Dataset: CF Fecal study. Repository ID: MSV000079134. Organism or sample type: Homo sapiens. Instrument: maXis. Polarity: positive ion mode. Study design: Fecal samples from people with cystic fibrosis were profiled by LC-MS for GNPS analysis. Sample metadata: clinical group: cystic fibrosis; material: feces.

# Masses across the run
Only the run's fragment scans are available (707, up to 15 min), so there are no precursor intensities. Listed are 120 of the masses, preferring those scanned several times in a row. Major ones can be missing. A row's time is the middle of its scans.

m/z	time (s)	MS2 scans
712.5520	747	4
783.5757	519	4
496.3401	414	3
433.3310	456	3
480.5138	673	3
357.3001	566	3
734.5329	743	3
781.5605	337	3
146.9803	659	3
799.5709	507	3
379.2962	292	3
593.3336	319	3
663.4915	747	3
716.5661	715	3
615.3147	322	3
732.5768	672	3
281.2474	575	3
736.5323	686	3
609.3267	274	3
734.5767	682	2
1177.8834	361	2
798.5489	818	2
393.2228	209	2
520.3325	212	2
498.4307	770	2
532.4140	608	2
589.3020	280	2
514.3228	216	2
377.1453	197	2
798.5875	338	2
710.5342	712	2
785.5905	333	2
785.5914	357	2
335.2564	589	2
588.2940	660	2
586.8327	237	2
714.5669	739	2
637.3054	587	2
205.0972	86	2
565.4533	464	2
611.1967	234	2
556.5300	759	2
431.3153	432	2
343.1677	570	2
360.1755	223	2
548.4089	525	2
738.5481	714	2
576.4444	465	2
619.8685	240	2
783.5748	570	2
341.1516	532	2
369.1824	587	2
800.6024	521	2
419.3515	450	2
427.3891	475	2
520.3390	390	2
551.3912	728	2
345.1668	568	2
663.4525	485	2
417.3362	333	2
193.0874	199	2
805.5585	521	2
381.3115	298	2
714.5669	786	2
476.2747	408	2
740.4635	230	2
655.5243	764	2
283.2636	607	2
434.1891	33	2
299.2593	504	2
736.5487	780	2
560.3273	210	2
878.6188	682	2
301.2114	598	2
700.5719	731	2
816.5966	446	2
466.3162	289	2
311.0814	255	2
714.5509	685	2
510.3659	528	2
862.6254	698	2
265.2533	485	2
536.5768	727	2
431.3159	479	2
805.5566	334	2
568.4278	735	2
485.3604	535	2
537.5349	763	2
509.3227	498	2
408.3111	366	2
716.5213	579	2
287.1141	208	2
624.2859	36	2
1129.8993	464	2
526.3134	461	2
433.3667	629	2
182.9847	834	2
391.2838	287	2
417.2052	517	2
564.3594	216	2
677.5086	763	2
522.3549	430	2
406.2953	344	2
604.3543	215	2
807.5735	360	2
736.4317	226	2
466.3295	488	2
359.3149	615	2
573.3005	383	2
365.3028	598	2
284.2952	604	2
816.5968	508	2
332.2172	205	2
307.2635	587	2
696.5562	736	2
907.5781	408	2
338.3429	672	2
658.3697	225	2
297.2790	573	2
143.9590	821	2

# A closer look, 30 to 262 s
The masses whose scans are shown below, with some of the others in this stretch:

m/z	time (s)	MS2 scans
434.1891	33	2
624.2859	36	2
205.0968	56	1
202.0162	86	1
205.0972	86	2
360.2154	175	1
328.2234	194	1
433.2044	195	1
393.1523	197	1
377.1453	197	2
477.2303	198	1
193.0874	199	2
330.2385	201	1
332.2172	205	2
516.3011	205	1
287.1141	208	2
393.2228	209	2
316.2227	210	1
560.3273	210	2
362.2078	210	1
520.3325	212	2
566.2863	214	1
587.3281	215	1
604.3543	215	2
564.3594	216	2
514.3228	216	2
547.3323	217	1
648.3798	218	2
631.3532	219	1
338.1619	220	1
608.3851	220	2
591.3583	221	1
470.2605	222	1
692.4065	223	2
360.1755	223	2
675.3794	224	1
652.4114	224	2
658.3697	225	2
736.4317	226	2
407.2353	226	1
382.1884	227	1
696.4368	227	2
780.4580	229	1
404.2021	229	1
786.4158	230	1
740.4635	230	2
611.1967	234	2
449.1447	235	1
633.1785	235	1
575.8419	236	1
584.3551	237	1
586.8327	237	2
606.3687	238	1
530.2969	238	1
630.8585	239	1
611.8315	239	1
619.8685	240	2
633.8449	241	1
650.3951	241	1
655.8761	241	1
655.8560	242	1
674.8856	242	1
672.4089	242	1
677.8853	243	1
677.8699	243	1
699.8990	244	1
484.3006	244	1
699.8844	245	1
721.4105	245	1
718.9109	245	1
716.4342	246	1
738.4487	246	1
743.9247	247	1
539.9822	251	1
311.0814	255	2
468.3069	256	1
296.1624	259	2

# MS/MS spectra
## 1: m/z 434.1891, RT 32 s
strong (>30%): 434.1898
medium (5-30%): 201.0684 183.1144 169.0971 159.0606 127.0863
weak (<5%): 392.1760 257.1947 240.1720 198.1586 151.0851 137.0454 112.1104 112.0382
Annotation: Precursor loses C2H2O to 392.1760. Fragments: 198.1586 C10H20N3O+, 169.0971 C8H13N2O2+, 127.0863 C6H11N2O+. Tentative composition C17H32N5O4S2+.

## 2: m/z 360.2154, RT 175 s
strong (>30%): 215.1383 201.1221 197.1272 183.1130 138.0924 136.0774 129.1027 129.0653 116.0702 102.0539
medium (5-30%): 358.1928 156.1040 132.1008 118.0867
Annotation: Small ions: 138.0924 C8H12NO+, 129.1027 C6H13N2O+, 129.0653 C5H9N2O2+, 116.0702 C5H10NO2+, 102.0539 C4H8NO2+. Formula: undetermined. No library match.

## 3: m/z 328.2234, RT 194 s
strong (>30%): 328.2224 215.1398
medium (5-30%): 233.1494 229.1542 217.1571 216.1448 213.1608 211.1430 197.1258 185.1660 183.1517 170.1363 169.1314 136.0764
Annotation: Peaks explained: 215.1398 C10H19N2O3+, 136.0764 C8H10NO+. [M+H]+ of C16H29N3O4; a weak lead is Ile-Pro-Val, CCC(C)C(N)C(=O)N1CCCC1C(=O)NC(C(=O)O)C(C)C or something close to it.
Possible structures for C16H29N3O4 [M+H]+ (probability): Ile-Pro-Val, CCC(C)C(N)C(=O)N1CCCC1C(=O)NC(C(=O)O)C(C)C (14%) | Leu-Pro-Val, CC(C)CC(N)C(=O)N1CCCC1C(=O)NC(C(=O)O)C(C)C (6%) | Leu-Val-Pro, CC(C)CC(N)C(=O)NC(C(=O)N1CCCC1C(=O)O)C(C)C (3%) | none of these (77%)

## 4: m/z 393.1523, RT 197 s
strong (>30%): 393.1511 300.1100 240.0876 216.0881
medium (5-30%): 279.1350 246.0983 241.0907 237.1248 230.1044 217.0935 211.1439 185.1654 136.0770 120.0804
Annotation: Fragment formulas: 300.1100 C14H14N5O3+, 120.0804 C8H10N+. [M+H]+ of C16H20N6O6; best candidate, uncertain: COC(=O)NC(C(=O)OC)C(O)Cc1c(C)nc2n(C)c3nc[nH]c3c(=O)n12.
Possible structures for C16H20N6O6 [M+H]+ (probability): COC(=O)NC(C(=O)OC)C(O)Cc1c(C)nc2n(C)c3nc[nH]c3c(=O)n12 (50%) | none of these (50%)

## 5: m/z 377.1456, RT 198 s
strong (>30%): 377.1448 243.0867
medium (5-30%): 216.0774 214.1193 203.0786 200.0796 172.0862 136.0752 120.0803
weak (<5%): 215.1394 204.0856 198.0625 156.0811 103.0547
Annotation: Fragments: 172.0862 C10H10N3+, 136.0752 C8H10NO+, 120.0803 C8H10N+. [M+H]+ of C17H20N4O6; best candidate, uncertain: Riboflavin, Cc1cc2nc3c(=O)[nH]c(=O)nc-3n(CC(O)C(O)C(O)CO)c2cc1C.
Possible structures for C17H20N4O6 [M+H]+ (probability): Riboflavin, Cc1cc2nc3c(=O)[nH]c(=O)nc-3n(CC(O)C(O)C(O)CO)c2cc1C (67%) | Cc1cc2nc3[nH]c(=O)n(CC(O)C(O)C(O)CO)c(=O)c3nc2cc1C (7%) | Cc1cc2nc(-c3nnco3)c(=O)n(CC(O)C(O)C(O)CO)c2cc1C (7%) | Cc1cccc2c1nc1c(=O)n(C)c(=O)nc-1n2CC(O)C(O)C(O)CO (5%) | none of these (14%)

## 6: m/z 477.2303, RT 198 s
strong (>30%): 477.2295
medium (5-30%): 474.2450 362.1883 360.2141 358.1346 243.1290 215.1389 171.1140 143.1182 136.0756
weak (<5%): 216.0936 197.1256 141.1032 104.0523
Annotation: Tentative composition C20H38NaO11+. This ion alone may not settle the call.

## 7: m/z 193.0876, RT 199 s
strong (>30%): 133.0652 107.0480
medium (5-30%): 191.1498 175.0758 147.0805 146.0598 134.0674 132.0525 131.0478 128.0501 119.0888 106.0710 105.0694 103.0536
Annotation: Precursor loses H2O to 175.0758, C2H4O2 to 133.0652. Fragments: 147.0805 C10H11O+, 133.0652 C9H9O+, 107.0480 C7H7O+, 105.0694 C8H9+. Likely formula C11H12O3 ([M+H]+, ion C11H13O3+).

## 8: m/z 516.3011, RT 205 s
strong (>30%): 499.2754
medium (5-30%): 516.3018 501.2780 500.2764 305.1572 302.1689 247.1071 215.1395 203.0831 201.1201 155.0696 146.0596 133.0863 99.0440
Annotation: Precursor loses NH3 to 499.2754. Likely formula C22H42O12 ([M+NH4]+, ion C22H46NO12+). This scan alone may not settle the call.
Possible structures for C22H42O12 [M+NH4]+ (probability): OCCOCCOCCOCCOC1COC2C(OCCOCCOCCOCCO)COC12 (33%) | O=C(CCCCC(=O)OCCOCCOCCOCCO)OCCOCCOCCOCCO (5%) | none of these (62%)

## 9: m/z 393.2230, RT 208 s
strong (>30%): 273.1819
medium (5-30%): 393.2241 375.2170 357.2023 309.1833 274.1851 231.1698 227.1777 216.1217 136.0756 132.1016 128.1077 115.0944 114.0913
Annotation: Precursor loses C6H10O5 to 231.1698. Small ions: 128.1077 C7H14NO+. Formula: undetermined. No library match.

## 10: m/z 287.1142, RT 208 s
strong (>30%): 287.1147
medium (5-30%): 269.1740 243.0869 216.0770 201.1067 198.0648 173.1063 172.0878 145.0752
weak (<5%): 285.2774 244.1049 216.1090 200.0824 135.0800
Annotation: Assigned product ions: 243.0869 C12H11N4O2+, 216.0770 C11H10N3O2+, 198.0648 C11H8N3O+, 173.1063 C11H13N2+, 172.0878 C10H10N3+, 145.0752 C9H9N2+. Likely 10-(2-hydroxyethyl)-7,8-dimethylbenzo[g]pteridine-2,4-dione, Cc1cc2nc3c(=O)[nH]c(=O)nc-3n(CCO)c2cc1C (C14H14N4O3, [M+H]+).
Possible structures for C14H14N4O3 [M+H]+ (probability): 10-(2-hydroxyethyl)-7,8-dimethylbenzo[g]pteridine-2,4-dione, Cc1cc2nc3c(=O)[nH]c(=O)nc-3n(CCO)c2cc1C (73%) | none of these (27%)

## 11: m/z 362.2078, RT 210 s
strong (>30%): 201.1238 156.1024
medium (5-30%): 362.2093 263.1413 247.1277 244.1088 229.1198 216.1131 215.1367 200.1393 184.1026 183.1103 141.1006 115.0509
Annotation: Fragment formulas: 244.1088 C13H14N3O2+, 229.1198 C10H17N2O4+, 216.1131 C12H14N3O+, 201.1238 C9H17N2O3+, 200.1393 C9H18N3O2+, 156.1024 C8H14NO2+. Tentative composition C19H28N3O4+.

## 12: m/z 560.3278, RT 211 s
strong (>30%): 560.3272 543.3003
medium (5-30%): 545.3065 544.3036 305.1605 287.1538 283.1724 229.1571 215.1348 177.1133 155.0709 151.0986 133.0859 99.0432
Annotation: Precursor loses NH3 to 543.3003. Assigned ions: 543.3003 C24H47O13+, 177.1133 C8H17O4+, 155.0709 C8H11O3+, 133.0859 C6H13O3+. Tentative composition C24H50NO13+.
Possible structures for C24H46O13 [M+NH4]+ (probability): OCCOCCOCCOCCOCCOC1COC2C(OCCOCCOCCOCCO)COC12 (in silico) (9%) | OCCOCCOCCOCCOCCOC=COC=COCCOCCOCCOCCOCCO (in silico) (4%) | O=C(O)CCCCC(=O)OCCOCCOCCOCCOCCOCCOCCOCCOCCO (3%) | none of these (84%)

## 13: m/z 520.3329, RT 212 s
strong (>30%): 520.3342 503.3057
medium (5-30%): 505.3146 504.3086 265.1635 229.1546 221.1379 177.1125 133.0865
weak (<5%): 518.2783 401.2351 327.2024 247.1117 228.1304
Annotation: Precursor loses NH3 to 503.3057. Fragment formulas: 503.3057 C22H47O12+, 221.1379 C10H21O5+, 177.1125 C8H17O4+, 133.0865 C6H13O3+. Likely undecaethylene glycol, OCCOCCOCCOCCOCCOCCOCCOCCOCCOCCOCCO (C22H46O12, [M+NH4]+).
Possible structures for C22H46O12 [M+NH4]+ (probability): undecaethylene glycol, OCCOCCOCCOCCOCCOCCOCCOCCOCCOCCOCCO (80%) | none of these (20%)

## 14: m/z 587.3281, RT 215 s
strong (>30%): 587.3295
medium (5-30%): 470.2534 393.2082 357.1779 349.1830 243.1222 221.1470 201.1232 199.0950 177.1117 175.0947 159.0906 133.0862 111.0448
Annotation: Tentative composition C26H51O14+. This scan alone may not settle the call.
Possible structures for C26H50O14 [M+H]+ (probability): O=C(O)CCCCC(=O)OCCOCCOCCOCCOCCOCCOCCOCCOCCOCCO (6%) | C=C(C)OC(=O)C(COCCOCCOCCOCCOCCO)OCCOCCOCCOCCOCCO (4%) | none of these (90%)

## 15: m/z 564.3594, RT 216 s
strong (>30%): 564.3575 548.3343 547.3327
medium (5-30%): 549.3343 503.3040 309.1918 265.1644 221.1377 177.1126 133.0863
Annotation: Precursor loses NH3 to 547.3327. Assigned product ions: 547.3327 C24H51O13+, 177.1126 C8H17O4+, 133.0863 C6H13O3+. Likely dodecaethylene glycol, OCCOCCOCCOCCOCCOCCOCCOCCOCCOCCOCCOCCO (C24H50O13, [M+NH4]+). Likely class: Organooxygen compounds.
Possible structures for C24H50O13 [M+NH4]+ (probability): dodecaethylene glycol, OCCOCCOCCOCCOCCOCCOCCOCCOCCOCCOCCOCCO (79%) | none of these (21%)

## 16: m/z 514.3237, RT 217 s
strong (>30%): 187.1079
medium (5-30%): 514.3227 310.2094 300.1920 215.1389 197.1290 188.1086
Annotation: Fragments: 300.1920 C14H26N3O4+, 187.1079 C8H15N2O3+. Likely formula C24H43N5O7 ([M+H]+, ion C24H44N5O7+).

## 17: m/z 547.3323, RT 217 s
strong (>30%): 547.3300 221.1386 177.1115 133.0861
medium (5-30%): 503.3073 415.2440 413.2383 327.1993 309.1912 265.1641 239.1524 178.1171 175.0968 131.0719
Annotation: Elutes with scan 15, and the two masses fit one molecule, C24H50O13, as [M+NH4]+ there and [M+H]+ here. That would make the ion C24H51O13+.

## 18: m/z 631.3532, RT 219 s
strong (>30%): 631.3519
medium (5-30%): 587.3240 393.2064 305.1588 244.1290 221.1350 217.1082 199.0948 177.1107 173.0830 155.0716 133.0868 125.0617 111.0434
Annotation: Tentative composition C28H55O15+. This scan alone may not settle the call.

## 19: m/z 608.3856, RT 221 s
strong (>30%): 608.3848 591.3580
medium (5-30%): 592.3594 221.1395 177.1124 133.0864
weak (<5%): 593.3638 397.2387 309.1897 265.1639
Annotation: Precursor loses NH3 to 591.3580. Likely HO-PEG13-OH, OCCOCCOCCOCCOCCOCCOCCOCCOCCOCCOCCOCCOCCO (C26H54O14, [M+NH4]+).
Possible structures for C26H54O14 [M+NH4]+ (probability): HO-PEG13-OH, OCCOCCOCCOCCOCCOCCOCCOCCOCCOCCOCCOCCOCCO (73%) | none of these (27%)

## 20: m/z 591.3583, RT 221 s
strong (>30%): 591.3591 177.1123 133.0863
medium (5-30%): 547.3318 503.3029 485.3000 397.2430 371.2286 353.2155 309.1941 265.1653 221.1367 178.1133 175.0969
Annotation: Comes out with scan 19, and together they fit one molecule, C26H54O14, as [M+NH4]+ there and [M+H]+ here. Fragments: 547.3318 C24H51O13+, 503.3029 C22H47O12+, 265.1653 C12H25O6+, 221.1367 C10H21O5+, 177.1123 C8H17O4+, 133.0863 C6H13O3+. Likely HO-PEG13-OH, OCCOCCOCCOCCOCCOCCOCCOCCOCCOCCOCCOCCOCCO (C26H54O14, [M+H]+).
Possible structures for C26H54O14 [M+H]+ (probability): HO-PEG13-OH, OCCOCCOCCOCCOCCOCCOCCOCCOCCOCCOCCOCCOCCO (85%) | none of these (15%)

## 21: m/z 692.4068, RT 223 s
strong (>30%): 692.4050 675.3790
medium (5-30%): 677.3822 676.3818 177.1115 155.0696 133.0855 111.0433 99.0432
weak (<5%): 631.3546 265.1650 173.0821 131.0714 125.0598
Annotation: Precursor loses NH3 to 675.3790. Assigned ions: 675.3790 C30H59O16+, 177.1115 C8H17O4+, 155.0696 C8H11O3+, 133.0855 C6H13O3+, 111.0433 C6H7O2+, 99.0432 C5H7O2+. Likely formula C30H58O16 ([M+NH4]+, ion C30H62NO16+).
Possible structures for C30H58O16 [M+NH4]+ (probability): OCCOCCOCCOCCOCCOCCOC1COC2C(OCCOCCOCCOCCOCCOCCO)COC12 (in silico) (8%) | O=C(O)CCCCC(=O)OCCOCCOCCOCCOCCOCCOCCOCCOCCOCCOCCOCCO (4%) | O=C(CCCCC(=O)OCCOCCOCCOCCOCCOCCO)OCCOCCOCCOCCOCCOCCO (in silico) (3%) | none of these (85%)

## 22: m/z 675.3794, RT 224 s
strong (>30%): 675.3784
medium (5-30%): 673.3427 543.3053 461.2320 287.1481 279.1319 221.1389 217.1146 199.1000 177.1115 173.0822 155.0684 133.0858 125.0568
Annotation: Elutes with scan 21, and together they fit one molecule, C30H58O16, as [M+NH4]+ there and [M+H]+ here. The ion is then C30H59O16+.

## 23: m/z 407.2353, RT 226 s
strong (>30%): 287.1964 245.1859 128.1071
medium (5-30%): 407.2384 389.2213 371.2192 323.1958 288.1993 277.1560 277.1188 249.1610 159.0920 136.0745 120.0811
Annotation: Small ions: 120.0811 C8H10N+. Formula: undetermined. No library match.

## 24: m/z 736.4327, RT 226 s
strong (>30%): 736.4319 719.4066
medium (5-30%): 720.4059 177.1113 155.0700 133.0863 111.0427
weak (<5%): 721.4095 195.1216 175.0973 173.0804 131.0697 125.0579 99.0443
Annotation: Precursor loses NH3 to 719.4066. Assigned ions: 720.4059 C31H62NO17+, 719.4066 C32H63O17+, 177.1113 C8H17O4+, 155.0700 C8H11O3+, 133.0863 C6H13O3+, 99.0443 C5H7O2+. Tentative composition C32H66NO17+.

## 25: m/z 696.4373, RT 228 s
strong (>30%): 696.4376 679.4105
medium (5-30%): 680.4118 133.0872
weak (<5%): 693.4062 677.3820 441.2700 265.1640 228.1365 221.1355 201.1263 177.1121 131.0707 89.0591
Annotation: Precursor loses NH3 to 679.4105. [M+NH4]+ of C30H62O16; a weak lead is HO-PEG15-OH, OCCOCCOCCOCCOCCOCCOCCOCCOCCOCCOCCOCCOCCOCCOCCO or something close to it. This scan alone may not settle the call.
Possible structures for C30H62O16 [M+NH4]+ (probability): HO-PEG15-OH, OCCOCCOCCOCCOCCOCCOCCOCCOCCOCCOCCOCCOCCOCCOCCO (28%) | none of these (72%)

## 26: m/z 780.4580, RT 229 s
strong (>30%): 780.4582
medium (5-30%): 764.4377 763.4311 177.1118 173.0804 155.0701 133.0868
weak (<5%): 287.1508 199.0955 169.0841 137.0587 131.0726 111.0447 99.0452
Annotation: Precursor loses NH3 to 763.4311. Small ions: 111.0447 C6H7O2+, 99.0452 C5H7O2+. Formula: undetermined. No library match.

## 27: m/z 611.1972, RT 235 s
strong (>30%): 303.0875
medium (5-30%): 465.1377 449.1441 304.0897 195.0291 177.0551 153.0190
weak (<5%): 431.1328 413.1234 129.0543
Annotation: Fragments: 303.0875 C16H15O6+, 153.0190 C7H5O4+. [M+H]+, C28H34O15, COc1ccc(C2CC(=O)c3c(O)cc(OC4OC(COC5OC(C)C(O)C(O)C5O)C(O)C(O)C4O)cc3O2)cc1O, Hesperidin [level 2] The spectrum does not separate it from 7-[(2-O-alpha-L-Rhamnopyranosyl-beta-D-glucopyranosyl)oxy]-4',5-dihydroxy-3'-methoxyflavanone (COc1cc(C2CC(=O)c3c(O)cc(OC4OC(CO)C(O)C(O)C4OC4OC(C)C(O)C(O)C4O)cc3O2)ccc1O).

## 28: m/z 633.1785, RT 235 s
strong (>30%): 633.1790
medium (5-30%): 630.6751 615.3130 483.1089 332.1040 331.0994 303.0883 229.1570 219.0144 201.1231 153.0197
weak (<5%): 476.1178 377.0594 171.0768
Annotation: Appears at about the same time as scan 27, and the two masses fit one molecule, C28H34O15, as [M+H]+ there and [M+Na]+ here. So this ion is probably C28H34NaO15+.
Possible structures for C28H34O15 [M+Na]+ (probability): Clematin, COc1cc(C2CC(=O)c3c(O)cc(OC4OC(COC5OC(C)C(O)C(O)C5O)C(O)C(O)C4O)cc3O2)ccc1O (10%) | Hesperidin, COc1ccc(C2CC(=O)c3c(O)cc(OC4OC(COC5OC(C)C(O)C(O)C5O)C(O)C(O)C4O)cc3O2)cc1O (6%) | Neohesperidin, COc1ccc(C2CC(=O)c3c(O)cc(OC4OC(CO)C(O)C(O)C4OC4OC(C)C(O)C(O)C4O)cc3O2)cc1O (4%) | none of these (80%)

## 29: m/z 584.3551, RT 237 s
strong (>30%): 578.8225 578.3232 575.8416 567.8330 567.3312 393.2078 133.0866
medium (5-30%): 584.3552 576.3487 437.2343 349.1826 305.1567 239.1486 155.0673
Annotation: Precursor loses NH3 to 567.3312. Small ions: 133.0866 C6H13O3+. Formula: undetermined. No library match.

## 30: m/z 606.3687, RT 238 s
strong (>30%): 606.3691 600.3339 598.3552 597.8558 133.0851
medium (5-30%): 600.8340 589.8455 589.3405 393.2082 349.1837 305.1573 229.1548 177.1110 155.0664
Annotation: Precursor loses NH3 to 589.3405. Formula: undetermined. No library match.

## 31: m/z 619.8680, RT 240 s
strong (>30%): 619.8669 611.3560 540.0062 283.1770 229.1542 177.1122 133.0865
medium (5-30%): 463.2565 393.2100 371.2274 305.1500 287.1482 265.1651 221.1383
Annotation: Small ions: 133.0865 C6H13O3+. Formula: undetermined. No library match.

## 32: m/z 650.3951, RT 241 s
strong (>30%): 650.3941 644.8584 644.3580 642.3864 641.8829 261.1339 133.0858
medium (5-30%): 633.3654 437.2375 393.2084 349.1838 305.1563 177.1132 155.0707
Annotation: Precursor loses NH3 to 633.3654. Tentative composition C28H60NO15+. This ion alone may not settle the call.

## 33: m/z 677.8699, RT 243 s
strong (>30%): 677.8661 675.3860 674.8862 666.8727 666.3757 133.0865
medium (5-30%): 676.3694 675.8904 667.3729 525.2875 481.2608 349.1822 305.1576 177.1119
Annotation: Small ions: 133.0865 C6H13O3+. Formula: undetermined. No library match.

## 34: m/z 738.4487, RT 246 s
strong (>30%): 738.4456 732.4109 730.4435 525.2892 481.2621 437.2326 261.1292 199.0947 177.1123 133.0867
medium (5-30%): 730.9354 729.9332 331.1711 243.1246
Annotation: Small ions: 133.0867 C6H13O3+. Formula: undetermined. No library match.

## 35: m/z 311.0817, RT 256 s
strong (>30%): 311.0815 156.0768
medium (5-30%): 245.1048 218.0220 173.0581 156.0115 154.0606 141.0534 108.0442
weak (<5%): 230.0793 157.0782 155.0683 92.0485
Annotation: Fragments: 245.1048 C12H13N4O2+, 218.0220 C6H8N3O4S+, 156.0768 C6H10N3O2+, 156.0115 C6H6NO2S+, 154.0606 C6H8N3O2+, 108.0442 C6H6NO+. Likely Sulfadimethoxine, COc1cc(NS(=O)(=O)c2ccc(N)cc2)nc(OC)n1 (C12H14N4O4S, [M+H]+).
Possible structures for C12H14N4O4S [M+H]+ (probability): Sulfadimethoxine, COc1cc(NS(=O)(=O)c2ccc(N)cc2)nc(OC)n1 (77%) | sulphamoprine, COc1cc(OC)nc(NS(=O)(=O)c2ccc(N)cc2)n1 (9%) | Sulfadoxine, COc1ncnc(NS(=O)(=O)c2ccc(N)cc2)c1OC (5%) | none of these (9%)

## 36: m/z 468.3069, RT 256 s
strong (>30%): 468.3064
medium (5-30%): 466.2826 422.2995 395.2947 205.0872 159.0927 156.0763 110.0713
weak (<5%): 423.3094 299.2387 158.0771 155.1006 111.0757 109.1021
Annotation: Precursor loses CH2O2 to 422.2995. Fragments: 422.2995 C23H40N3O4+, 159.0927 C10H11N2+, 156.0763 C6H10N3O2+, 110.0713 C5H8N3+. Tentative composition C24H42N3O6+.
Possible structures for C24H41N3O6 [M+H]+ (probability): CCCCCCCCC1OOC(CCCCCCCC(=O)NC(Cc2cnc[nH]2)C(=O)O)O1 (in silico) (11%) | none of these (89%)

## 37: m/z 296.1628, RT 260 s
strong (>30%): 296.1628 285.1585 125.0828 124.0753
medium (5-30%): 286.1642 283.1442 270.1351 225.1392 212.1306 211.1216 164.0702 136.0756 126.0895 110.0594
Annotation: Formula: undetermined. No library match.

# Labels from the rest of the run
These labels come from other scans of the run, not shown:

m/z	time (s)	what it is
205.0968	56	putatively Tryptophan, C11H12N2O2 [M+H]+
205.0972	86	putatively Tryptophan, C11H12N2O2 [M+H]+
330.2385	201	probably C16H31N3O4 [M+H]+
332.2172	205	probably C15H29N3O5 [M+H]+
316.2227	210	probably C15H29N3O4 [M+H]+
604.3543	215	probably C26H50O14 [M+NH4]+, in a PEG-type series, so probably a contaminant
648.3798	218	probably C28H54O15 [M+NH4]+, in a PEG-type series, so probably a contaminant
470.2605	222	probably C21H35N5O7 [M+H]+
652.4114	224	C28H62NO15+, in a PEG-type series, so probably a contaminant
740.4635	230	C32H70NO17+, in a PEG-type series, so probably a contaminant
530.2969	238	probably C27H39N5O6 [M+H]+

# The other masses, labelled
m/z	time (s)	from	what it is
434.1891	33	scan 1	tentatively C17H32N5O4S2+
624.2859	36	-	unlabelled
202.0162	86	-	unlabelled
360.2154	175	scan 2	unlabelled
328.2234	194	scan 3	tentatively Ile-Pro-Val or an isomer, C16H29N3O4 [M+H]+
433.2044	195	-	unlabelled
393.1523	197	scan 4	tentatively COC(=O)NC(C(=O)OC)C(O)Cc1c(C)nc2n(C)c3nc[nH]c3c(=O)n12, C16H20N6O6 [M+H]+
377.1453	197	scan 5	tentatively Riboflavin, C17H20N4O6 [M+H]+
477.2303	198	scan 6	tentatively C20H38NaO11+
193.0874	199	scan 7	probably C11H12O3 [M+H]+
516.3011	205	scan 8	probably C22H42O12 [M+NH4]+, in a PEG-type series, so probably a contaminant
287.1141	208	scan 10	likely 10-(2-hydroxyethyl)-7,8-dimethylbenzo[g]pteridine-2,4-dione, C14H14N4O3 [M+H]+
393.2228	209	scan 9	unlabelled
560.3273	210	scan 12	tentatively C24H50NO13+, in a PEG-type series, so probably a contaminant
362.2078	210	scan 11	tentatively C19H28N3O4+
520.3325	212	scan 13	likely undecaethylene glycol, C22H46O12 [M+NH4]+, usually a lab contaminant
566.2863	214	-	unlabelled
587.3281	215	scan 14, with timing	probably [M+H]+ of the molecule that gives 604.3543 (C26H50O14), in a PEG-type series, so probably a contaminant
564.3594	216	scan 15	likely dodecaethylene glycol, C24H50O13 [M+NH4]+, usually a lab contaminant
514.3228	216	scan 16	probably C24H43N5O7 [M+H]+
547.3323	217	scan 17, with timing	probably [M+H]+ of the molecule that gives 564.3594 (likely dodecaethylene glycol), usually a lab contaminant
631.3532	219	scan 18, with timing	probably [M+H]+ of the molecule that gives 648.3798 (C28H54O15), in a PEG-type series, so probably a contaminant
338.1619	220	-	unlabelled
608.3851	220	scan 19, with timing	probably [M+NH4]+ of the molecule that gives 591.3583 (likely HO-PEG13-OH), usually a lab contaminant
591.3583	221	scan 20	likely HO-PEG13-OH, C26H54O14 [M+H]+, usually a lab contaminant
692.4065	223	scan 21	probably C30H58O16 [M+NH4]+, in a PEG-type series, so probably a contaminant
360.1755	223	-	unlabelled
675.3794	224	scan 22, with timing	probably [M+H]+ of the molecule that gives 692.4065 (C30H58O16), in a PEG-type series, so probably a contaminant
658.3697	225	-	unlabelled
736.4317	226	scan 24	tentatively C32H66NO17+, in a PEG-type series, so probably a contaminant
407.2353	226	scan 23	unlabelled
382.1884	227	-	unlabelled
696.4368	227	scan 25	tentatively HO-PEG15-OH or an isomer, C30H62O16 [M+NH4]+, usually a lab contaminant
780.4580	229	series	probably an ethoxylated polymer, one of a series 44.026 Da apart in neutral mass
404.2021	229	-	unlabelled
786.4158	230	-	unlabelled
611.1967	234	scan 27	putatively Hesperidin or an isomer, C28H34O15 [M+H]+
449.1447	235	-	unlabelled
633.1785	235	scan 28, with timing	probably [M+Na]+ of the molecule that gives 611.1967 (putatively Hesperidin or an isomer)
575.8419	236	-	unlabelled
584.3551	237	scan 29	unlabelled
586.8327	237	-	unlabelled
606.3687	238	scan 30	unlabelled
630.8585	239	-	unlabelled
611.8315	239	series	probably an ethoxylated polymer, one of a series 44.026 Da apart in neutral mass
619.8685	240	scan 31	unlabelled
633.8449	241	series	probably an ethoxylated polymer, one of a series 44.026 Da apart in neutral mass
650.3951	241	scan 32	tentatively C28H60NO15+
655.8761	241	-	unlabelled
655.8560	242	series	probably an ethoxylated polymer, one of a series 44.026 Da apart in neutral mass
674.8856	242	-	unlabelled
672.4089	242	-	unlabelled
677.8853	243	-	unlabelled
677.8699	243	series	probably an ethoxylated polymer, one of a series 44.026 Da apart in neutral mass
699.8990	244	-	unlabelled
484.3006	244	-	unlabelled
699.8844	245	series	probably an ethoxylated polymer, one of a series 44.026 Da apart in neutral mass
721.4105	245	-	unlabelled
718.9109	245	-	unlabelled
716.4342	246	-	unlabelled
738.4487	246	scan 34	unlabelled
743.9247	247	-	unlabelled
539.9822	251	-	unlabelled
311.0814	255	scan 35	likely Sulfadimethoxine, C12H14N4O4S [M+H]+, often an added standard
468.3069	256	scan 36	tentatively C24H42N3O6+
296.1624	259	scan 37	unlabelled

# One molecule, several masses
- At 215 s, 2 masses probably come from one molecule, C26H50O14, in a PEG-type series, so probably a contaminant: 604.3543 [M+NH4]+ and 587.3281 [M+H]+.
- At 216 s, 2 masses probably come from one molecule, likely dodecaethylene glycol (C24H50O13), usually a lab contaminant: 564.3594 [M+NH4]+ and 547.3323 [M+H]+.
- At 218 s, 2 masses probably come from one molecule, C28H54O15, in a PEG-type series, so probably a contaminant: 648.3798 [M+NH4]+ and 631.3532 [M+H]+.
- At 221 s, 2 masses probably come from one molecule, likely HO-PEG13-OH (C26H54O14), usually a lab contaminant: 591.3583 [M+H]+ and 608.3851 [M+NH4]+.
- At 223 s, 2 masses probably come from one molecule, C30H58O16, in a PEG-type series, so probably a contaminant: 692.4065 [M+NH4]+ and 675.3794 [M+H]+.
- At 234 s, 2 masses probably come from one molecule, putatively Hesperidin or an isomer (C28H34O15): 611.1967 [M+H]+ and 633.1785 [M+Na]+.